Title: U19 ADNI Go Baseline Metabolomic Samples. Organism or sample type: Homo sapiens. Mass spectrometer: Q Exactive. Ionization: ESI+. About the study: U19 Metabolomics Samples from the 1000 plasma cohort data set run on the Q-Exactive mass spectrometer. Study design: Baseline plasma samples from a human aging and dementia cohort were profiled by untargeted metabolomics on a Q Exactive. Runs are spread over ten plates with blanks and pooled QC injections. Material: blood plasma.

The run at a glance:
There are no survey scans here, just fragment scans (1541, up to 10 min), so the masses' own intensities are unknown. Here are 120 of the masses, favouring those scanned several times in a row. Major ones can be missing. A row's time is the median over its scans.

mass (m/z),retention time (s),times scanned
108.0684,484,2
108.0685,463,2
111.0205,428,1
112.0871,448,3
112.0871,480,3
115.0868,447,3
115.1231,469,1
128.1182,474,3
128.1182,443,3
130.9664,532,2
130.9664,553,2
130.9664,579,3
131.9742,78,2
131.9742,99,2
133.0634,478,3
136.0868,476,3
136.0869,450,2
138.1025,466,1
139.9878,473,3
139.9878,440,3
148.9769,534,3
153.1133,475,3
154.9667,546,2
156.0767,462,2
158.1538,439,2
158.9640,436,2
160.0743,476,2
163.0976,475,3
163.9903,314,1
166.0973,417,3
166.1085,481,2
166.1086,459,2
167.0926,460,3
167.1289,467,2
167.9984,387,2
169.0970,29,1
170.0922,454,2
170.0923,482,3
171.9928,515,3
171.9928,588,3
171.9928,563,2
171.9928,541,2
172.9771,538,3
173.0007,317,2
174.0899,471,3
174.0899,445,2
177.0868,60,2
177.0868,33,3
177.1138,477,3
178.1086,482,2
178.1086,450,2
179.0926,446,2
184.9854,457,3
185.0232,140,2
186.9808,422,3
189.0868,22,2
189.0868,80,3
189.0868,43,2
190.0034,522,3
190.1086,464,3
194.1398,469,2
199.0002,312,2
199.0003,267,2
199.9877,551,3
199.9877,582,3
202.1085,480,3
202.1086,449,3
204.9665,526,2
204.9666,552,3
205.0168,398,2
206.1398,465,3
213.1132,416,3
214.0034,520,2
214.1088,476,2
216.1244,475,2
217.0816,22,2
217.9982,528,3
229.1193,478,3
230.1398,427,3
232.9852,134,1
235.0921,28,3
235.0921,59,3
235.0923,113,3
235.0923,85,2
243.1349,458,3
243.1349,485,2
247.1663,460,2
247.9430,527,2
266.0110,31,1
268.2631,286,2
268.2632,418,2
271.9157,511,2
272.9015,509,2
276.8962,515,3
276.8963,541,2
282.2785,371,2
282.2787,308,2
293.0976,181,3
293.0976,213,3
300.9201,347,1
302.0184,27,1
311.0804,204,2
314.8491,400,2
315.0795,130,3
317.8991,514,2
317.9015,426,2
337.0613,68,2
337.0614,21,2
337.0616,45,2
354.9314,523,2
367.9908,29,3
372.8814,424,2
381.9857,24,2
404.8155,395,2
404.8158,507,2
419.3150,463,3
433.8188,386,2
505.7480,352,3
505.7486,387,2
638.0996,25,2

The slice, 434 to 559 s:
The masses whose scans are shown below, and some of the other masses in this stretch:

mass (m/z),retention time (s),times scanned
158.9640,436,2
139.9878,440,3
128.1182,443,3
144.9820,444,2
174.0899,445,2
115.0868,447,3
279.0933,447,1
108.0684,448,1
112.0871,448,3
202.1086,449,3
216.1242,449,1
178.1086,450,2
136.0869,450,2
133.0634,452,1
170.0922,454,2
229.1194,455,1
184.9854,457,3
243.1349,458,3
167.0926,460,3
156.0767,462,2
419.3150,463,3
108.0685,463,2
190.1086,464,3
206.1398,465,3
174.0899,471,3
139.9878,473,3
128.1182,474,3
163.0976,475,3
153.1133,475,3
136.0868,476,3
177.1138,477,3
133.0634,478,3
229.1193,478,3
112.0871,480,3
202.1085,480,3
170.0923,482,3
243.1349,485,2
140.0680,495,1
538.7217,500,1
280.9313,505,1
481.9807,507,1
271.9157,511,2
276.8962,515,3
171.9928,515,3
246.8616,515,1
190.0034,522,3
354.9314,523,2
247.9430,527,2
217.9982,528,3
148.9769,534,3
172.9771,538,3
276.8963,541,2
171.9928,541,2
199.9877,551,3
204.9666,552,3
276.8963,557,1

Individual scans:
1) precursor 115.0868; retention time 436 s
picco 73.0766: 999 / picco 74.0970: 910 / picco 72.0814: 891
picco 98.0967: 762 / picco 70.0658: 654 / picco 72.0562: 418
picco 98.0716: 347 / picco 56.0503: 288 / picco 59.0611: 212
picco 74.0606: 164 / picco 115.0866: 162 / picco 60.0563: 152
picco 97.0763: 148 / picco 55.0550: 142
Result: Likely formula C5H10N2O ([M+H]+, ion C5H11N2O+).
Peak formulas, by exact mass:
- 55.0550: C4H7+
- 56.0503: C3H6N+
- 59.0611: C2H7N2+
- 70.0658: C4H8N+
- 72.0814: C4H10N+
- 73.0766: C3H9N2+
- 74.0606: C3H8NO+
- 97.0763: C5H9N2+
- 115.0866: precursor

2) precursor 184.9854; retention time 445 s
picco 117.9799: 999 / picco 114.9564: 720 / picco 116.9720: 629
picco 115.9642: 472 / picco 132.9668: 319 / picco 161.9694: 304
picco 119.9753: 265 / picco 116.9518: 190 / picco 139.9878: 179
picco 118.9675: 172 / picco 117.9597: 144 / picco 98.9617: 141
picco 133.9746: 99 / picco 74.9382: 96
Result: Reads as inorganic or metal-containing ion. A better scan would help confirm this.

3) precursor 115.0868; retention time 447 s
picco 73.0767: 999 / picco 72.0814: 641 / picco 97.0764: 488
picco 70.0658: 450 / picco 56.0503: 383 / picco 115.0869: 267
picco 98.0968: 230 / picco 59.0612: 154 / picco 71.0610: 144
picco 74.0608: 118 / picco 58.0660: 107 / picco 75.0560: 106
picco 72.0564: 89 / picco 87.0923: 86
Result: Likely formula C5H10N2O ([M+H]+, ion C5H11N2O+).
Peak formulas, by exact mass:
- 56.0503: C3H6N+
- 58.0660: C3H8N+
- 59.0612: C2H7N2+
- 70.0658: C4H8N+
- 71.0610: C3H7N2+
- 72.0814: C4H10N+
- 73.0767: C3H9N2+
- 74.0608: C3H8NO+
- 75.0560: C2H7N2O+
- 87.0923: C4H11N2+
- 97.0764: C5H9N2+
- 115.0869: precursor

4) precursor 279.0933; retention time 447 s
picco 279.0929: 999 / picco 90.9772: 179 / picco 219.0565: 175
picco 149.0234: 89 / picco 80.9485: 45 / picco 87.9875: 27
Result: The ion is C18H16OP+.

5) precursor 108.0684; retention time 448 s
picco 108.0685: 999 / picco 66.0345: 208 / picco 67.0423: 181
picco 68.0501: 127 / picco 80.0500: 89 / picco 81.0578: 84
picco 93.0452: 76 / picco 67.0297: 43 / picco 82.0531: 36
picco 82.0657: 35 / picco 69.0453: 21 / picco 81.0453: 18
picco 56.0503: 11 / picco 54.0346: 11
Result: Neutral losses: HCN to 81.0578. By mass alone: 93.0452 C5H5N2+. No confident formula. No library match.

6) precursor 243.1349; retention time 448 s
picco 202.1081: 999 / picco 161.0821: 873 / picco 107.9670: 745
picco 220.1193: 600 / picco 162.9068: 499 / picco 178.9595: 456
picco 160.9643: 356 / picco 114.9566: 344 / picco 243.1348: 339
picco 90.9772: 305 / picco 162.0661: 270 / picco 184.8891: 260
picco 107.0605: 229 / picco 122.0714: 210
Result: The ion is C12H15N6+. Another ion of the same compound would help confirm this. Some main peaks are unassigned, so the spectrum may be mixed.

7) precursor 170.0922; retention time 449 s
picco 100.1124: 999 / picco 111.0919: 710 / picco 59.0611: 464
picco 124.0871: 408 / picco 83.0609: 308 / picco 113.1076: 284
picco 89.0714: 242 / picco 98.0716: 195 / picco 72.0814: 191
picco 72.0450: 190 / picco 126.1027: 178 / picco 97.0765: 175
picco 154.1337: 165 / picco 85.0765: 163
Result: Likely formula C7H11N3O2 ([M+H]+, ion C7H12N3O2+).
Ranked candidates:
- 1-Methyl-L-histidine, Cn1cnc(CC(N)C(=O)O)c1 as [M+H]+ 0.06
- 3-methylhistidine, C[n+]1c[nH]cc1CC(N)C(=O)O as [M+H]+ 0.06
- 2-(1H-imidazol-5-ylmethylamino)propanoic acid, CC(NCc1cnc[nH]1)C(=O)O as [M+H]+ 0.04
- none of these 0.84
Peak formulas, by exact mass:
- 59.0611: C2H7N2+
- 72.0450: C3H6NO+
- 72.0814: C4H10N+
- 83.0609: C4H7N2+
- 85.0765: C4H9N2+
- 89.0714: C3H9N2O+
- 97.0765: C5H9N2+
- 98.0716: C4H8N3+
- 111.0919: C6H11N2+
- 124.0871: C6H10N3+
- 126.1027: C6H12N3+

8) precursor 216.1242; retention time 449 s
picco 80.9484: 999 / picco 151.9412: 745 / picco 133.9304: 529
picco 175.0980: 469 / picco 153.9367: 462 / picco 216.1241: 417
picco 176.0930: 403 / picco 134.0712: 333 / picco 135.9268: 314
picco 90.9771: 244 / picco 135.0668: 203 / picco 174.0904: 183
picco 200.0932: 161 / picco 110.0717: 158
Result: Tentative composition C11H14N5+. A better scan would help confirm this. Some main peaks are unassigned, so the spectrum may be mixed.

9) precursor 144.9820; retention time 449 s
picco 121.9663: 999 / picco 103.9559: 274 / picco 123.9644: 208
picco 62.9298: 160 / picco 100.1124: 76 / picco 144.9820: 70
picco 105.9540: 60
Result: Reads as inorganic or metal-containing ion.

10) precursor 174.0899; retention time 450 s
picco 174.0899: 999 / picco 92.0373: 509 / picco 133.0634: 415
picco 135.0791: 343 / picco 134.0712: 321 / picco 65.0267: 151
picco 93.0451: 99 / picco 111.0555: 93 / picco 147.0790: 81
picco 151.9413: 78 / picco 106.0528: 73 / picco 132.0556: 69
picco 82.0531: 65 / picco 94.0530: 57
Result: Neutral losses: HCN to 147.0790. By mass alone: 134.0712 C7H8N3+, 132.0556 C7H6N3+. No confident formula. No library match.

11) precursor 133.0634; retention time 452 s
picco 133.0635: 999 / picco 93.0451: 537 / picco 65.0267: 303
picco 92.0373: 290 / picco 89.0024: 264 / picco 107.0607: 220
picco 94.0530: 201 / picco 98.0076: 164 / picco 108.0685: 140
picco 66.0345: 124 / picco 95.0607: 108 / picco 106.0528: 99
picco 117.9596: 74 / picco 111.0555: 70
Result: Neutral losses: HCN to 106.0528. By mass alone: 93.0451 C5H5N2+. No confident formula. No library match.

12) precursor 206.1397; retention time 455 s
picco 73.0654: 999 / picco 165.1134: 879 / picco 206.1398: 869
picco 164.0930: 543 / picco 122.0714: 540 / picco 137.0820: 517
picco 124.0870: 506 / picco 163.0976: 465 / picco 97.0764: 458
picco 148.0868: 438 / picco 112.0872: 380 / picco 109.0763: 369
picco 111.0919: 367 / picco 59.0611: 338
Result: Tentative composition C10H16N5+.
Peak formulas, by exact mass:
- 59.0611: C2H7N2+
- 97.0764: C5H9N2+
- 109.0763: C6H9N2+
- 111.0919: C6H11N2+
- 112.0872: C5H10N3+
- 122.0714: C6H8N3+
- 124.0870: C6H10N3+
- 137.0820: C6H9N4+
- 148.0868: C8H10N3+
- 163.0976: C8H11N4+
- 164.0930: C7H10N5+
- 165.1134: C8H13N4+
- 206.1398: precursor

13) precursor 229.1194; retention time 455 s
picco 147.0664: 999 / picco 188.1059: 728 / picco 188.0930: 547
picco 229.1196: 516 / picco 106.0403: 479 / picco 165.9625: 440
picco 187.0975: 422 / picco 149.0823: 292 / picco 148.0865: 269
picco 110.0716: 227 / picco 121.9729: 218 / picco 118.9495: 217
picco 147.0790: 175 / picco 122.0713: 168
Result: Tentative composition C11H13N6+. This spectrum alone may not be enough to confirm it.
Peak formulas, by exact mass:
- 106.0403: C5H4N3+
- 110.0716: C5H8N3+
- 122.0713: C6H8N3+
- 147.0664: C7H7N4+
- 147.0790: C8H9N3+•
- 148.0865: C8H10N3+
- 149.0823: C7H9N4+
- 187.0975: C10H11N4+
- 188.0930: C9H10N5+
- 188.1059: C10H12N4+•
- 229.1196: precursor

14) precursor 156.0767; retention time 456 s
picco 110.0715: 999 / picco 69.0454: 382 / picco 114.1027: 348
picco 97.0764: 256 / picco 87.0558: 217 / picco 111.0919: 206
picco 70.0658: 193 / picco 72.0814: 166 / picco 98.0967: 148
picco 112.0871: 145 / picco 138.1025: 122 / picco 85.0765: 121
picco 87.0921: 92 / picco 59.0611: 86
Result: [M+H]+ of C6H9N3O2; best candidate, uncertain: histidine, NC(Cc1c[nH]cn1)C(=O)O.
Ranked candidates for C6H9N3O2 [M+H]+:
- histidine, NC(Cc1c[nH]cn1)C(=O)O 0.63
- none of these 0.37
Peak formulas, by exact mass:
- 59.0611: C2H7N2+
- 69.0454: C3H5N2+
- 70.0658: C4H8N+
- 72.0814: C4H10N+
- 85.0765: C4H9N2+
- 87.0558: C3H7N2O+
- 97.0764: C5H9N2+
- 110.0715: C5H8N3+
- 112.0871: C5H10N3+

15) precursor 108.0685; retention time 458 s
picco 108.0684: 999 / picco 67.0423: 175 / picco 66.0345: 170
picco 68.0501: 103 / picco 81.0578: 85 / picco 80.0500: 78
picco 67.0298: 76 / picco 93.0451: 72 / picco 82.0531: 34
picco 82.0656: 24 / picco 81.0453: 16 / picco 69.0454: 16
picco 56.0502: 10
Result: Neutral losses: HCN to 81.0578. By mass alone: 93.0451 C5H5N2+. No confident formula. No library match.

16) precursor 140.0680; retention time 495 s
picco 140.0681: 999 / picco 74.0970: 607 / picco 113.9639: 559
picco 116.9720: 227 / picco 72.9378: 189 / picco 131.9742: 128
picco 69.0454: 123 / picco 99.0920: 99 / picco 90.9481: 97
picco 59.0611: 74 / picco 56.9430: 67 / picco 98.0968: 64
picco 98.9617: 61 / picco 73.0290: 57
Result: No confident formula. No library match.

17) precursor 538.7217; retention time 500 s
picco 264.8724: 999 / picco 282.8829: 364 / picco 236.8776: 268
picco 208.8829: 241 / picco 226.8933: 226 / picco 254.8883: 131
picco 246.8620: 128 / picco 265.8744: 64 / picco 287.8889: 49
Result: Reads as inorganic or metal-containing ion.

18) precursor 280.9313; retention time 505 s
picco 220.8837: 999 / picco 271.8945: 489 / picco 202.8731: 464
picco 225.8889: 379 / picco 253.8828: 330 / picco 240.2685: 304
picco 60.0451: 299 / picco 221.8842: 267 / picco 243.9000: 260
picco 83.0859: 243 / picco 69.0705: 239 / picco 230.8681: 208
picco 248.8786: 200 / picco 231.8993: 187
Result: Reads as inorganic or metal-containing ion.

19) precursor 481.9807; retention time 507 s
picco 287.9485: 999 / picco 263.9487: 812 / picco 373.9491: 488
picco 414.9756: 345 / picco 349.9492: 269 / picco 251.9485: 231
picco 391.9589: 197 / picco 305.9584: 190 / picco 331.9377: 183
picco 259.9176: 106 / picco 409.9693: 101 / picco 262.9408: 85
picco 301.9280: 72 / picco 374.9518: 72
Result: Reads as inorganic or metal-containing ion.

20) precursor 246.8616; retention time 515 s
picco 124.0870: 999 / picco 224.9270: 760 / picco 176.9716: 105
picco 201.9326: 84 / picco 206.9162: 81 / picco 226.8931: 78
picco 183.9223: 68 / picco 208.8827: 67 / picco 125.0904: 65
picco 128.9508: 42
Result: Reads as inorganic or metal-containing ion.

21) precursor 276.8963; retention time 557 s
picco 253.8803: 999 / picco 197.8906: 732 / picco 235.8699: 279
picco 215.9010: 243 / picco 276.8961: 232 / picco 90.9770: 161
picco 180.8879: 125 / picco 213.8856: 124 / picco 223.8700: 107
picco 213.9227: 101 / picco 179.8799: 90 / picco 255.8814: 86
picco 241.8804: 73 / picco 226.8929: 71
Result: Reads as inorganic or metal-containing ion.

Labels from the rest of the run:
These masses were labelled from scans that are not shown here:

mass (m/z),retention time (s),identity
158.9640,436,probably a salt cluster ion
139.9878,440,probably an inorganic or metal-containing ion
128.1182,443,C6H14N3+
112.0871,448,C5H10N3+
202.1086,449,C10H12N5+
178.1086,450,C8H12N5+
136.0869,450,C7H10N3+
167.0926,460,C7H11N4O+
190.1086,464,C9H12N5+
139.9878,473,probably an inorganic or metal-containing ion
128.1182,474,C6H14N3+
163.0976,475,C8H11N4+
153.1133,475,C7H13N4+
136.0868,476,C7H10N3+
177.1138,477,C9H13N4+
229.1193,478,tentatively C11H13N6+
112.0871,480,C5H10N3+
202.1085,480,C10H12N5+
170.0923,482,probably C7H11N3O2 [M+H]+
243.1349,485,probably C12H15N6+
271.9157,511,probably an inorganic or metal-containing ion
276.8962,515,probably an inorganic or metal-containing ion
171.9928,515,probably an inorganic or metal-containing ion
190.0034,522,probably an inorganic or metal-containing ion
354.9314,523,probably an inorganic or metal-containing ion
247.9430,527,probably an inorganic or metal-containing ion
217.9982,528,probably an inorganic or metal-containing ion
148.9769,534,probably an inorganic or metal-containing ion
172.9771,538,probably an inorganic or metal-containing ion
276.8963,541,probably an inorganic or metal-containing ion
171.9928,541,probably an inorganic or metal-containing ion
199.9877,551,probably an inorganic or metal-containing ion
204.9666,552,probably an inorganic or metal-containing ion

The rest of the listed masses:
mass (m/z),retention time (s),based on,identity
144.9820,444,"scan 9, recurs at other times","probably an inorganic or metal-containing ion (perhaps background, or a peak's tail)"
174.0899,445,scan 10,no label
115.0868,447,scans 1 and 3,probably C5H10N2O [M+H]+
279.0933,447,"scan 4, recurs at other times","probably C18H16OP+ (perhaps background, or a peak's tail)"
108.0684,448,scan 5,no label
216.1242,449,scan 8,tentatively C11H14N5+ (the spectrum may be mixed)
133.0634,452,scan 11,no label
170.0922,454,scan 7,probably C7H11N3O2 [M+H]+
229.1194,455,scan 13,tentatively C11H13N6+
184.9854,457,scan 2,probably an inorganic or metal-containing ion
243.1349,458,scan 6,probably C12H15N6+ (the spectrum may be mixed)
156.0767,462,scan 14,"tentatively histidine, C6H9N3O2 [M+H]+"
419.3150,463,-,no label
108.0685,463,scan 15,no label
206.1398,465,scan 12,tentatively C10H16N5+
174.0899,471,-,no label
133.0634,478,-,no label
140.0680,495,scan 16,no label
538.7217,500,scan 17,probably an inorganic or metal-containing ion
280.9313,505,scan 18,probably an inorganic or metal-containing ion
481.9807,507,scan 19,probably an inorganic or metal-containing ion
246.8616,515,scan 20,probably an inorganic or metal-containing ion
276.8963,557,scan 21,probably an inorganic or metal-containing ion